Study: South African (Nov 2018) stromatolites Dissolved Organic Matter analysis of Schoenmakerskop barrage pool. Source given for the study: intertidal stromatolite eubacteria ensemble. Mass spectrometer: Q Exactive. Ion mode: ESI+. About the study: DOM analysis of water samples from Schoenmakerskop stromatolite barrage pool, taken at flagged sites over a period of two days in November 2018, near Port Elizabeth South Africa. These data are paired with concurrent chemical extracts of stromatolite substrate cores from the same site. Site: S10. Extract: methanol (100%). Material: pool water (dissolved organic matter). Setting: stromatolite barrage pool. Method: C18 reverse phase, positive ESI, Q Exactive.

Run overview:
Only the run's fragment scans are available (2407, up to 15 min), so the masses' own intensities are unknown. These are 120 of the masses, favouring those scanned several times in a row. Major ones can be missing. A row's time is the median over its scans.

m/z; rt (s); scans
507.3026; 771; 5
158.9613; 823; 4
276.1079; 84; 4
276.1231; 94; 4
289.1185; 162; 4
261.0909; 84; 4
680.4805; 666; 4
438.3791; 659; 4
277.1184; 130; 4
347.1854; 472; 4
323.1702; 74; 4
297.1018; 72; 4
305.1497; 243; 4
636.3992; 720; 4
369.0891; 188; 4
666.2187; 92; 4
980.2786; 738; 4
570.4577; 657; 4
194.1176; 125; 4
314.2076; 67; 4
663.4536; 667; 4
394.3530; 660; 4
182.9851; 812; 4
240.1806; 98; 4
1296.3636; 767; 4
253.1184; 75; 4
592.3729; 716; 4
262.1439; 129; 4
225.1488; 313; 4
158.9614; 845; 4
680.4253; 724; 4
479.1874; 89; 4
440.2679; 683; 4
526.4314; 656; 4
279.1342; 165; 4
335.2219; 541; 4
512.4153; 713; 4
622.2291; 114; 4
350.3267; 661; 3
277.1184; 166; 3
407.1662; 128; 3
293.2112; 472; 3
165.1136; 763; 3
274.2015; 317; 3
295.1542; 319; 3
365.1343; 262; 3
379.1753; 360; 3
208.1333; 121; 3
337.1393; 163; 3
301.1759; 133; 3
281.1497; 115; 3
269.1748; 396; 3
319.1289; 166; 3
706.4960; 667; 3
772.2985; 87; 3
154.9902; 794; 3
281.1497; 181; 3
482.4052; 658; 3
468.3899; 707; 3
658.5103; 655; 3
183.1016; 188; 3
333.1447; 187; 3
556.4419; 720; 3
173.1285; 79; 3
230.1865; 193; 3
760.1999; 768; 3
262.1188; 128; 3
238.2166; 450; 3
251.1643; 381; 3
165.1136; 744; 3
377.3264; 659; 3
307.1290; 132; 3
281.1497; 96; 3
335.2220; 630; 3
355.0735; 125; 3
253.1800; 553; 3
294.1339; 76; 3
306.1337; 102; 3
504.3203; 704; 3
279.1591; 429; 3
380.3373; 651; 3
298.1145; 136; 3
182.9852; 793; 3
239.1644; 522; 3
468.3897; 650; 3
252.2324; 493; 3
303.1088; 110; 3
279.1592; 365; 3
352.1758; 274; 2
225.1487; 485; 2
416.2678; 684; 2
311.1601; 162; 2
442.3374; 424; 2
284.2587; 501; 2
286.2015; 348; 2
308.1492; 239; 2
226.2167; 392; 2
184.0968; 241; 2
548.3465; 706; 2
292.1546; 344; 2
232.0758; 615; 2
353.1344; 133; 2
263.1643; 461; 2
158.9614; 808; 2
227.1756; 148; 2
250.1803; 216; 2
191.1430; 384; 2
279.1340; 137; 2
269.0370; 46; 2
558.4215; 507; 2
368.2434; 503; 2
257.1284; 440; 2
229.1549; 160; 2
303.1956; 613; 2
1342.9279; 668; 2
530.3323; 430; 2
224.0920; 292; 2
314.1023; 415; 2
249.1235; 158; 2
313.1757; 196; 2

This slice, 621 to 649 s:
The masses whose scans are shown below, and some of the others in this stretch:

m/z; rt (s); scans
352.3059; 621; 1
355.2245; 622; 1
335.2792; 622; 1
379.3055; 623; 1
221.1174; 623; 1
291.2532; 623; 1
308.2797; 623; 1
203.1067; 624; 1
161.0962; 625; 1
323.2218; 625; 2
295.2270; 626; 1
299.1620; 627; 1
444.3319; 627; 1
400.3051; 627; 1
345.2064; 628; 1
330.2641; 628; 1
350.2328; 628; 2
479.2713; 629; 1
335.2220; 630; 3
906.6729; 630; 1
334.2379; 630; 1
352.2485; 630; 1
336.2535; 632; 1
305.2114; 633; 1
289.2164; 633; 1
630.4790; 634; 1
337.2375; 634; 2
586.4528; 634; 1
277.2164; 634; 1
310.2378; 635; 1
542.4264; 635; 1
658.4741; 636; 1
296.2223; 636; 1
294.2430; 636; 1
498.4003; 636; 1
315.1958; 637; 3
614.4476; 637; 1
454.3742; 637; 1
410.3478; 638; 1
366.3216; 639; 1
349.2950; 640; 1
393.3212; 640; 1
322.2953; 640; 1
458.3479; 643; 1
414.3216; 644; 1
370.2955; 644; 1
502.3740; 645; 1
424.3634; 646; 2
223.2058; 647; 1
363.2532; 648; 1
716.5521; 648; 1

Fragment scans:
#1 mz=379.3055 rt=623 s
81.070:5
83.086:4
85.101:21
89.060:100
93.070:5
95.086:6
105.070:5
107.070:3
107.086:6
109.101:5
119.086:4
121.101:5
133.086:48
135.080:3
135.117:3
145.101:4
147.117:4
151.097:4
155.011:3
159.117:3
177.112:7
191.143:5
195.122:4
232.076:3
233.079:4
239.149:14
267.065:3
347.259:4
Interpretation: [M+H]+ of C20H42O6; a weak lead is 2-[2-[2-[2-(2-decoxyethoxy)ethoxy]ethoxy]ethoxy]ethanol, CCCCCCCCCCOCCOCCOCCOCCOCCO or something close to it. (p = 0.61). Class: Organooxygen compounds.
Fragment ions:
- 81.070 = C6H9+
- 83.086 = C6H11+
- 85.101 = C6H13+
- 89.060 = C4H9O2+
- 93.070 = C7H9+
- 95.086 = C7H11+
- 105.070 = C8H9+
- 107.086 = C8H11+
- 109.101 = C8H13+
- 119.086 = C9H11+
- 133.086 = C6H13O3+
- 145.101 = C11H13+
- 147.117 = C11H15+
- 151.097 = C6H15O4+
- 177.112 = C8H17O4+
- 191.143 = C13H19O+
- 239.149 = C10H23O6+

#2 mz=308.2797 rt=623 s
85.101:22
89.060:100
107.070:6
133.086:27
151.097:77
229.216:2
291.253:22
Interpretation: [M+NH4]+ of C16H34O4; a weak lead is 2-[2-(2-decoxyethoxy)ethoxy]ethanol, CCCCCCCCCCOCCOCCOCCO or something close to it. (p = 0.56).
Fragment ions:
- 85.101 = C6H13+
- 107.070 = C4H11O3+
- 151.097 = C6H15O4+
- 291.253 = C16H35O4+ loss of NH3

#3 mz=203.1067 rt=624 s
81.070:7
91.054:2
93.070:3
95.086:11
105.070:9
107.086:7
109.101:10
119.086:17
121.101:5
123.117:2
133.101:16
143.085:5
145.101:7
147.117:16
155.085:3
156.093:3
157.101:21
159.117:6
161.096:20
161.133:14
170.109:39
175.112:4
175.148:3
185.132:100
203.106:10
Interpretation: The ion is C13H15O2+.

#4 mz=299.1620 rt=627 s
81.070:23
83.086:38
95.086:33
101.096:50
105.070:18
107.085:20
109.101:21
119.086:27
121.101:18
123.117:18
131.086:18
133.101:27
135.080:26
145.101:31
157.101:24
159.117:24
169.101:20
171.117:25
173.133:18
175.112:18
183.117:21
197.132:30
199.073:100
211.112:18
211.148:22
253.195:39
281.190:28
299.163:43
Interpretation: [M+H]+ of C12H27O6P; probably Bis(2-butoxyethyl) hydrogen phosphate, CCCCOCCOP(=O)(O)OCCOCCCC or a near isomer. (p = 0.80). Class: Organic phosphoric acids and derivatives.
Fragment ions:
- 81.070 = C6H9+
- 83.086 = C6H11+
- 95.086 = C7H11+
- 101.096 = C6H13O+
- 105.070 = C8H9+
- 107.085 = C8H11+
- 109.101 = C8H13+
- 119.086 = C9H11+
- 123.117 = C9H15+
- 131.086 = C10H11+
- 133.101 = C10H13+
- 135.080 = C9H11O+
- 145.101 = C11H13+
- 157.101 = C12H13+
- 159.117 = C12H15+
- 199.073 = C6H16O5P+
- 299.163 = C12H28O6P+ (precursor)
Structure candidates for C12H27O6P [M+H]+, most likely first:
- Bis(2-butoxyethyl) hydrogen phosphate, CCCCOCCOP(=O)(O)OCCOCCCC, p=0.30
- none of these, p=0.70

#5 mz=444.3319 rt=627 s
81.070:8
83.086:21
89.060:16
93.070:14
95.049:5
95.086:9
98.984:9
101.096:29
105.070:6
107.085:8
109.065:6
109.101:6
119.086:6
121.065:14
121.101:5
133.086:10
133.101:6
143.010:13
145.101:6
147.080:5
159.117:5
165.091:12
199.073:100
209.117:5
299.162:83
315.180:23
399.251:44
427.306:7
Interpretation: Likely formula C24H42O6 ([M+NH4]+, ion C24H46NO6+). Much of the strong signal is not assigned to this ion.

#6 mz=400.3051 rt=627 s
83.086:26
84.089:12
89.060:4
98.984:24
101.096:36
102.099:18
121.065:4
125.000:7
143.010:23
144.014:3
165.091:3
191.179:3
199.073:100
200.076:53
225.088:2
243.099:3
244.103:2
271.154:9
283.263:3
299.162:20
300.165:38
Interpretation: Likely formula C22H38O5 ([M+NH4]+, ion C22H42NO5+). Much of the strong signal is not assigned to this ion.

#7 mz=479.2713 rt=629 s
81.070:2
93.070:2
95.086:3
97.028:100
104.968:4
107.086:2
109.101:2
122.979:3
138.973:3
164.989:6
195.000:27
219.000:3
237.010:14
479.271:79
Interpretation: By mass alone: 97.028 C5H5O2+. Formula candidates: C20H39N4O9+ 0.36. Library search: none.

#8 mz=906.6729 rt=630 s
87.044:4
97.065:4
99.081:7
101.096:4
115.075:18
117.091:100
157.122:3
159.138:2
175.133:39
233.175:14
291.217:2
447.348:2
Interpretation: [M+NH4]+ of C45H92O16, probably CC(O)COC(C)COC(C)COC(C)COC(C)COC(C)COC(C)COC(C)COC(C)COC(C)COC(C)COC(C)COC(C)COC(C)COC(C)CO. (p = 0.77).
Fragment ions:
- 97.065 = C6H9O+
- 99.081 = C6H11O+
- 115.075 = C6H11O2+
- 117.091 = C6H13O2+
- 175.133 = C9H19O3+
- 233.175 = C12H25O4+
Structure candidates for C45H92O16 [M+NH4]+, most likely first:
- CC(O)COC(C)COC(C)COC(C)COC(C)COC(C)COC(C)COC(C)COC(C)COC(C)COC(C)COC(C)COC(C)COC(C)COC(C)CO, p=0.77
- none of these, p=0.23

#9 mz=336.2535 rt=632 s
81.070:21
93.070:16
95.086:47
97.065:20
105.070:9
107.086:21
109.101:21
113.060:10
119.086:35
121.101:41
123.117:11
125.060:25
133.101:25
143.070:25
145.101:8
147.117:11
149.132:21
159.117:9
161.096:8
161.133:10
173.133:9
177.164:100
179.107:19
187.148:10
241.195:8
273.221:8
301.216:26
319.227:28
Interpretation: The ion is C20H34NO3+. (p = 1.00).
Fragment ions:
- 81.070 = C6H9+
- 93.070 = C7H9+
- 95.086 = C7H11+
- 97.065 = C6H9O+
- 105.070 = C8H9+
- 107.086 = C8H11+
- 109.101 = C8H13+
- 113.060 = C6H9O2+
- 119.086 = C9H11+
- 123.117 = C9H15+
- 125.060 = C7H9O2+
- 133.101 = C10H13+
- 143.070 = C7H11O3+
- 145.101 = C11H13+
- 147.117 = C11H15+
- 149.132 = C11H17+
- 159.117 = C12H15+
- 161.096 = C11H13O+
- 161.133 = C12H17+
- 173.133 = C13H17+
- 177.164 = C13H21+
- 179.107 = C11H15O2+
- 187.148 = C14H19+
- 241.195 = C18H25+
- 273.221 = C19H29O+ loss of CH5NO2
- 301.216 = C20H29O2+ loss of H2O + NH3
- 319.227 = C20H31O3+ loss of NH3

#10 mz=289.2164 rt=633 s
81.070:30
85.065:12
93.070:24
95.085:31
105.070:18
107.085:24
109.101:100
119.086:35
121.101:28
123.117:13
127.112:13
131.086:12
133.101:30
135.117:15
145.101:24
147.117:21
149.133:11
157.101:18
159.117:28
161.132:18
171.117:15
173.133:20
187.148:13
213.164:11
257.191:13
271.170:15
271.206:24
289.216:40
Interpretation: The ion is C19H29O2+. (p = 1.00).
Fragment ions:
- 81.070 = C6H9+
- 85.065 = C5H9O+
- 93.070 = C7H9+
- 95.085 = C7H11+
- 105.070 = C8H9+
- 107.085 = C8H11+
- 109.101 = C8H13+
- 119.086 = C9H11+
- 123.117 = C9H15+
- 127.112 = C8H15O+
- 131.086 = C10H11+
- 133.101 = C10H13+
- 135.117 = C10H15+
- 145.101 = C11H13+
- 147.117 = C11H15+
- 149.133 = C11H17+
- 157.101 = C12H13+
- 159.117 = C12H15+
- 161.132 = C12H17+
- 171.117 = C13H15+
- 173.133 = C13H17+
- 187.148 = C14H19+
- 213.164 = C16H21+ loss of C3H8O2
- 271.206 = C19H27O+ loss of H2O
- 289.216 = C19H29O2+ (precursor)

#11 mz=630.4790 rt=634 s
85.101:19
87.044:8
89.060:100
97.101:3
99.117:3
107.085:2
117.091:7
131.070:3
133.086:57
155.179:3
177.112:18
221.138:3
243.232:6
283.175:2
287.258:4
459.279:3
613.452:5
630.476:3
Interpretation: [M+NH4]+ of C31H64O11; a weak lead is CCCCCCCCCCCOCCOCCOCCOCCOCCOCCOCCOCCOCCOCCO or something close to it. (p = 0.58). Class: Organooxygen compounds.
Fragment ions:
- 85.101 = C6H13+
- 87.044 = C4H7O2+
- 89.060 = C4H9O2+
- 117.091 = C6H13O2+
- 133.086 = C6H13O3+
- 177.112 = C8H17O4+
- 243.232 = C15H31O2+
- 613.452 = C31H65O11+ loss of NH3
- 630.476 = C31H68NO11+ (precursor)

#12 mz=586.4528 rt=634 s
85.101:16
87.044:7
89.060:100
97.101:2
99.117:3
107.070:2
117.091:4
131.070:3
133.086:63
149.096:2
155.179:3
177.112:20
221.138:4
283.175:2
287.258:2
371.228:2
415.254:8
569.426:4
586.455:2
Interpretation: [M+NH4]+ of C29H60O10; probably CCCCCCCCCCCOCCOCCOCCOCCOCCOCCOCCOCCOCCO or a near isomer. (p = 0.70).
Fragment ions:
- 85.101 = C6H13+
- 87.044 = C4H7O2+
- 89.060 = C4H9O2+
- 133.086 = C6H13O3+
- 177.112 = C8H17O4+
- 415.254 = C18H39O10+
- 569.426 = C29H61O10+ loss of NH3
- 586.455 = C29H64NO10+ (precursor)

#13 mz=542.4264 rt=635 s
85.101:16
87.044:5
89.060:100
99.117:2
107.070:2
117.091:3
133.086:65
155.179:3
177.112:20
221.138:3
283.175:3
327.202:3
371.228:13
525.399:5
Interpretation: Level 3: related to the [M+NH4]+ ion of Polidocanol, CCCCCCCCCCCCOCCOCCOCCOCCOCCOCCOCCOCCOCCO, with -C3H6O (-58.0419 Da). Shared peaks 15, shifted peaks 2. That gives C27H56O9 ([M+NH4]+). The scaffold is a hypothesis.
Fragment ions:
- 85.101 = C6H13+
- 87.044 = C4H7O2+
- 89.060 = C4H9O2+
- 99.117 = C7H15+
- 107.070 = C4H11O3+
- 117.091 = C6H13O2+
- 133.086 = C6H13O3+
- 155.179 = C11H23+
- 177.112 = C8H17O4+
- 221.138 = C10H21O5+
- 283.175 = C12H27O7+
- 327.202 = C14H31O8+
- 371.228 = C16H35O9+
- 525.399 = C27H57O9+ loss of NH3

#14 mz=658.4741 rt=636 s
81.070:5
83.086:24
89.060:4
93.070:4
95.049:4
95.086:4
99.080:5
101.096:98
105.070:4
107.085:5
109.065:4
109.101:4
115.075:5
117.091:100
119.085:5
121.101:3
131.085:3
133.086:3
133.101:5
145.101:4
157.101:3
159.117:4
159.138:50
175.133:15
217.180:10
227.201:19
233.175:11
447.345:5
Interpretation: Likely formula C32H64O12 ([M+NH4]+, ion C32H68NO12+). A better scan would help confirm this. (p = 0.91).
Fragment ions:
- 81.070 = C6H9+
- 83.086 = C6H11+
- 95.086 = C7H11+
- 99.080 = C6H11O+
- 101.096 = C6H13O+
- 107.085 = C8H11+
- 115.075 = C6H11O2+
- 117.091 = C6H13O2+
- 119.085 = C9H11+
- 133.101 = C10H13+
- 159.138 = C9H19O2+
- 175.133 = C9H19O3+
- 217.180 = C12H25O3+
- 227.201 = C14H27O2+
- 233.175 = C12H25O4+
Structure candidates for C32H64O12 [M+NH4]+, most likely first:
- CCCCCCCCCCCC(=O)OCCOCCOCCOCCOCCOCCOCCOCCOCCOCCO, p=0.29
- none of these, p=0.71

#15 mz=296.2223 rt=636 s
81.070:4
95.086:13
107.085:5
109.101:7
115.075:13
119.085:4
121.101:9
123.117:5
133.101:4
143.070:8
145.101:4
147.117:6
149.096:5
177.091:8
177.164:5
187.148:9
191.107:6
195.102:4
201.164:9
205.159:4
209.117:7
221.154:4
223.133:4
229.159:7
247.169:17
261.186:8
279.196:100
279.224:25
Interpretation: The ion is C17H30NO3+. (p = 1.00).
Fragment ions:
- 95.086 = C7H11+
- 107.085 = C8H11+
- 109.101 = C8H13+
- 115.075 = C6H11O2+
- 123.117 = C9H15+
- 133.101 = C10H13+
- 143.070 = C7H11O3+
- 147.117 = C11H15+
- 149.096 = C10H13O+
- 177.164 = C13H21+
- 187.148 = C14H19+
- 195.102 = C11H15O3+
- 201.164 = C15H21+
- 205.159 = C14H21O+ loss of C3H9NO2
- 209.117 = C12H17O3+ loss of C5H13N
- 223.133 = C13H19O3+ loss of C4H11N
- 229.159 = C16H21O+
- 247.169 = C16H23O2+
- 261.186 = C17H25O2+ loss of H2O + NH3
- 279.196 = C17H27O3+ loss of NH3

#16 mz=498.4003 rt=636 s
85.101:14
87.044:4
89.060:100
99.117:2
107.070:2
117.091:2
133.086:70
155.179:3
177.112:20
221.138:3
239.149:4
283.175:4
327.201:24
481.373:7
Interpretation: [M+NH4]+ of C25H52O8; a weak lead is CCCCCCCCCCCOCCOCCOCCOCCOCCOCCOCCO or something close to it. (p = 0.55).
Fragment ions:
- 85.101 = C6H13+
- 89.060 = C4H9O2+
- 133.086 = C6H13O3+
- 177.112 = C8H17O4+
- 239.149 = C10H23O6+
- 283.175 = C12H27O7+
- 327.201 = C14H31O8+
- 481.373 = C25H53O8+ loss of NH3

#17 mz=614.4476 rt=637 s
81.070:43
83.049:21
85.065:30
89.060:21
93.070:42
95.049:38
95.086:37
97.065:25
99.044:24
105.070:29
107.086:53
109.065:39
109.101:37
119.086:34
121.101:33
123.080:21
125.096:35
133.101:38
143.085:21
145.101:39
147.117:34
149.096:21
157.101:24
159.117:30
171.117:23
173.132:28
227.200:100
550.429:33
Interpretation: [M+NH4]+ of C30H60O11; a weak lead is CCCCCCCCCCCC(=O)OCCOCCOCCOCCOCCOCCOCCOCCOCCO or something close to it. A better scan would help confirm this. (p = 0.51).
Fragment ions:
- 81.070 = C6H9+
- 83.049 = C5H7O+
- 85.065 = C5H9O+
- 89.060 = C4H9O2+
- 93.070 = C7H9+
- 95.049 = C6H7O+
- 95.086 = C7H11+
- 97.065 = C6H9O+
- 99.044 = C5H7O2+
- 105.070 = C8H9+
- 107.086 = C8H11+
- 109.065 = C7H9O+
- 109.101 = C8H13+
- 119.086 = C9H11+
- 123.080 = C8H11O+
- 125.096 = C8H13O+
- 133.101 = C10H13+
- 143.085 = C11H11+
- 145.101 = C11H13+
- 147.117 = C11H15+
- 149.096 = C10H13O+
- 157.101 = C12H13+
- 159.117 = C12H15+
- 171.117 = C13H15+
- 173.132 = C13H17+
- 227.200 = C14H27O2+
Structure candidates for C30H60O11 [M+NH4]+, most likely first:
- CCCCCCCCCCCC(=O)OCCOCCOCCOCCOCCOCCOCCOCCOCCO, p=0.37
- none of these, p=0.63

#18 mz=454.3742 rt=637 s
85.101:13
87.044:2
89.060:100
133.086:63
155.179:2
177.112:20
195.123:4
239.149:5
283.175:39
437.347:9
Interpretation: [M+NH4]+ of C23H48O7; a weak lead is CCCCCCCCCCCOCCOCCOCCOCCOCCOCCO or something close to it. (p = 0.66). Class: Organooxygen compounds.
Fragment ions:
- 85.101 = C6H13+
- 89.060 = C4H9O2+
- 133.086 = C6H13O3+
- 177.112 = C8H17O4+
- 239.149 = C10H23O6+
- 283.175 = C12H27O7+
- 437.347 = C23H49O7+ loss of NH3

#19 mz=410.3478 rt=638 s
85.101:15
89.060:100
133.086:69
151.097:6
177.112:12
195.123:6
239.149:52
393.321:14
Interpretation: [M+NH4]+ of C21H44O6; a weak lead is 2-[2-[2-[2-(2-undecoxyethoxy)ethoxy]ethoxy]ethoxy]ethanol, CCCCCCCCCCCOCCOCCOCCOCCOCCO or something close to it. (p = 0.66).
Fragment ions:
- 85.101 = C6H13+
- 151.097 = C6H15O4+
- 195.123 = C8H19O5+
- 239.149 = C10H23O6+
- 393.321 = C21H45O6+ loss of NH3

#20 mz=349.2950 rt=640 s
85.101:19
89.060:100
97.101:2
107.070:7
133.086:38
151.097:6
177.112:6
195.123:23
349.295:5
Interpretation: Likely formula C19H40O5 ([M+H]+, ion C19H41O5+). (p = 0.99). Class: Organooxygen compounds.
Fragment ions:
- 85.101 = C6H13+
- 107.070 = C4H11O3+
- 151.097 = C6H15O4+
- 195.123 = C8H19O5+
- 349.295 = C19H41O5+ (precursor)
Structure candidates for C19H40O5 [M+H]+, most likely first:
- 2-[2-[2-(2-undecoxyethoxy)ethoxy]ethoxy]ethanol, CCCCCCCCCCCOCCOCCOCCOCCO, p=0.43
- 2-[2-[2-[2-(3-methyldecoxy)ethoxy]ethoxy]ethoxy]ethanol, CCCCCCCC(C)CCOCCOCCOCCOCCO, p=0.06
- 2-[2-[2-[2-(2-methyldecoxy)ethoxy]ethoxy]ethoxy]ethanol, CCCCCCCCC(C)COCCOCCOCCOCCO, p=0.05
- 2-[2-[2-[2-(9-methyldecoxy)ethoxy]ethoxy]ethoxy]ethanol, CC(C)CCCCCCCCOCCOCCOCCOCCO, p=0.04
- 2-[2-[2-[2-(4-methyldecoxy)ethoxy]ethoxy]ethoxy]ethanol, CCCCCCC(C)CCCOCCOCCOCCOCCO, p=0.03
- none of these, p=0.39

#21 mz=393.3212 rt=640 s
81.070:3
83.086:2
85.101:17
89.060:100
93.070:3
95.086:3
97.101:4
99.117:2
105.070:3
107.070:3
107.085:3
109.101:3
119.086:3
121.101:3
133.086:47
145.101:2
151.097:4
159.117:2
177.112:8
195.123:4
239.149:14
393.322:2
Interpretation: Comes out with scan 19, and together they fit one molecule, C21H44O6, as [M+NH4]+ there and [M+H]+ here. [M+H]+ of C21H44O6; a weak lead is 2-[2-[2-[2-(2-undecoxyethoxy)ethoxy]ethoxy]ethoxy]ethanol, CCCCCCCCCCCOCCOCCOCCOCCOCCO or something close to it. (p = 0.50).
Fragment ions:
- 85.101 = C6H13+
- 239.149 = C10H23O6+
- 393.322 = C21H45O6+ (precursor)

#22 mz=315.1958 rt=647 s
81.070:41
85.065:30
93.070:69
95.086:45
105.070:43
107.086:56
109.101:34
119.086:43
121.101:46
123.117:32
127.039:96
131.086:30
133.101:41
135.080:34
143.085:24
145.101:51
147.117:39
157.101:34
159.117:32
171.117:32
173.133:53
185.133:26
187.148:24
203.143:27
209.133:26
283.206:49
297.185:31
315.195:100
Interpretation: The ion is C20H27O3+. (p = 1.00).
Fragment ions:
- 81.070 = C6H9+
- 85.065 = C5H9O+
- 93.070 = C7H9+
- 95.086 = C7H11+
- 105.070 = C8H9+
- 107.086 = C8H11+
- 109.101 = C8H13+
- 119.086 = C9H11+
- 123.117 = C9H15+
- 127.039 = C6H7O3+
- 131.086 = C10H11+
- 133.101 = C10H13+
- 135.080 = C9H11O+
- 143.085 = C11H11+
- 145.101 = C11H13+
- 147.117 = C11H15+
- 157.101 = C12H13+
- 159.117 = C12H15+
- 171.117 = C13H15+
- 173.133 = C13H17+
- 185.133 = C14H17+
- 187.148 = C14H19+
- 203.143 = C14H19O+
- 209.133 = C16H17+
- 297.185 = C20H25O2+ loss of H2O
- 315.195 = C20H27O3+ (precursor)

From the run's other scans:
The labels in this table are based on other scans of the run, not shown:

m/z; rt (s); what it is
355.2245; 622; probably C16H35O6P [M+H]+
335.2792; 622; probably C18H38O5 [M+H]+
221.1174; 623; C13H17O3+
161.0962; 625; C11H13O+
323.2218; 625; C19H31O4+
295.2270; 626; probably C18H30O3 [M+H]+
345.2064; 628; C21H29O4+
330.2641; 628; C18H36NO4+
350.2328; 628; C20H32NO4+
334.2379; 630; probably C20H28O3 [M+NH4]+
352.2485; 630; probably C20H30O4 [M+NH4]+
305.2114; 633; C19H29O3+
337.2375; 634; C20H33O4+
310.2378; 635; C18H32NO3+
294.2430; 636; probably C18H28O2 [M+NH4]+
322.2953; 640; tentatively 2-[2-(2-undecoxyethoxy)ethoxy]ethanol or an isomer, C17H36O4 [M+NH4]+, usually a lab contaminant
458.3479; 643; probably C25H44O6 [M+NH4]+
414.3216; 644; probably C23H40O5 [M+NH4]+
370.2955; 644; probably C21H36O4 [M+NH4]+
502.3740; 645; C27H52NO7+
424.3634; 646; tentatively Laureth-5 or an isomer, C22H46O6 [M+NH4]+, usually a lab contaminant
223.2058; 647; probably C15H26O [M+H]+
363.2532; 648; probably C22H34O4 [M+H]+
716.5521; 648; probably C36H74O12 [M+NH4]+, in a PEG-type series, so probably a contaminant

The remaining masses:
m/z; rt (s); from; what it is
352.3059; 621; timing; probably [M+NH4]+ of the molecule that gives 335.2792 (C18H38O5)
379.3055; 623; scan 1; tentatively 2-[2-[2-[2-(2-decoxyethoxy)ethoxy]ethoxy]ethoxy]ethanol or an isomer, C20H42O6 [M+H]+, usually a lab contaminant
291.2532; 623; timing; probably [M+H]+ of the molecule that gives 308.2797 (tentatively 2-[2-(2-decoxyethoxy)ethoxy]ethanol or an isomer), usually a lab contaminant
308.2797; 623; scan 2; tentatively 2-[2-(2-decoxyethoxy)ethoxy]ethanol or an isomer, C16H34O4 [M+NH4]+, usually a lab contaminant
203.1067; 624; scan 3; probably C13H15O2+
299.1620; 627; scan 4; likely Bis(2-butoxyethyl) hydrogen phosphate or an isomer, C12H27O6P [M+H]+, usually a lab contaminant
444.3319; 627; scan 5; probably C24H42O6 [M+NH4]+ (the spectrum may be mixed)
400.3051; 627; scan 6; probably C22H38O5 [M+NH4]+ (the spectrum may be mixed)
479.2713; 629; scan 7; no label
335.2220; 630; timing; probably [M+H]+ of the molecule that gives 352.2485 (C20H30O4)
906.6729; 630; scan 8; likely CC(O)COC(C)COC(C)COC(C)COC(C)COC(C)COC(C)COC(C)COC(C)COC(C)COC(C)COC(C)COC(C)COC(C)COC(C)CO, C45H92O16 [M+NH4]+, usually a lab contaminant
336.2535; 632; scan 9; C20H34NO3+
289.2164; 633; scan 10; C19H29O2+
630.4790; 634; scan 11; tentatively CCCCCCCCCCCOCCOCCOCCOCCOCCOCCOCCOCCOCCOCCO or an isomer, C31H64O11 [M+NH4]+, usually a lab contaminant
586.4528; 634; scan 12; likely CCCCCCCCCCCOCCOCCOCCOCCOCCOCCOCCOCCOCCO or an isomer, C29H60O10 [M+NH4]+, usually a lab contaminant
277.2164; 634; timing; probably [M+H]+ of the molecule that gives 294.2430 (C18H28O2)
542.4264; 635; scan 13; probably C27H56O9 [M+NH4]+, in a PEG-type series, so probably a contaminant
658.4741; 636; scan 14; probably C32H64O12 [M+NH4]+
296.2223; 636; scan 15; C17H30NO3+
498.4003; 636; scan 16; tentatively CCCCCCCCCCCOCCOCCOCCOCCOCCOCCOCCO or an isomer, C25H52O8 [M+NH4]+, usually a lab contaminant
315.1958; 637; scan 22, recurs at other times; C20H27O3+ (perhaps background, or a peak's tail)
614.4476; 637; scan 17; tentatively CCCCCCCCCCCC(=O)OCCOCCOCCOCCOCCOCCOCCOCCOCCO or an isomer, C30H60O11 [M+NH4]+, usually a lab contaminant
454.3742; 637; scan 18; tentatively CCCCCCCCCCCOCCOCCOCCOCCOCCOCCO or an isomer, C23H48O7 [M+NH4]+, usually a lab contaminant
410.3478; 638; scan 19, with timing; probably [M+NH4]+ of the molecule that gives 393.3212 (C21H44O6), usually a lab contaminant
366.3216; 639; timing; probably [M+NH4]+ of the molecule that gives 349.2950 (C19H40O5)
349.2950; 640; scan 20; probably C19H40O5 [M+H]+
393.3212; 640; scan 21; tentatively 2-[2-[2-[2-(2-undecoxyethoxy)ethoxy]ethoxy]ethoxy]ethanol or an isomer, C21H44O6 [M+H]+, usually a lab contaminant

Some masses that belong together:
- At 622 s, 2 masses probably come from one molecule, C18H38O5: 335.2792 [M+H]+ and 352.3059 [M+NH4]+.
- At 623 s, 2 masses probably come from one molecule, tentatively 2-[2-(2-decoxyethoxy)ethoxy]ethanol or an isomer (C16H34O4), usually a lab contaminant: 308.2797 [M+NH4]+ and 291.2532 [M+H]+.
- At 630 s, 2 masses probably come from one molecule, C20H30O4: 352.2485 [M+NH4]+ and 335.2220 [M+H]+.
- At 636 s, 2 masses probably come from one molecule, C18H28O2: 294.2430 [M+NH4]+ and 277.2164 [M+H]+.
- At 640 s, 2 masses probably come from one molecule, C19H40O5: 349.2950 [M+H]+ and 366.3216 [M+NH4]+.
- At 640 s, 2 masses probably come from one molecule, tentatively 2-[2-[2-[2-(2-undecoxyethoxy)ethoxy]ethoxy]ethoxy]ethanol or an isomer (C21H44O6), usually a lab contaminant: 393.3212 [M+H]+ and 410.3478 [M+NH4]+.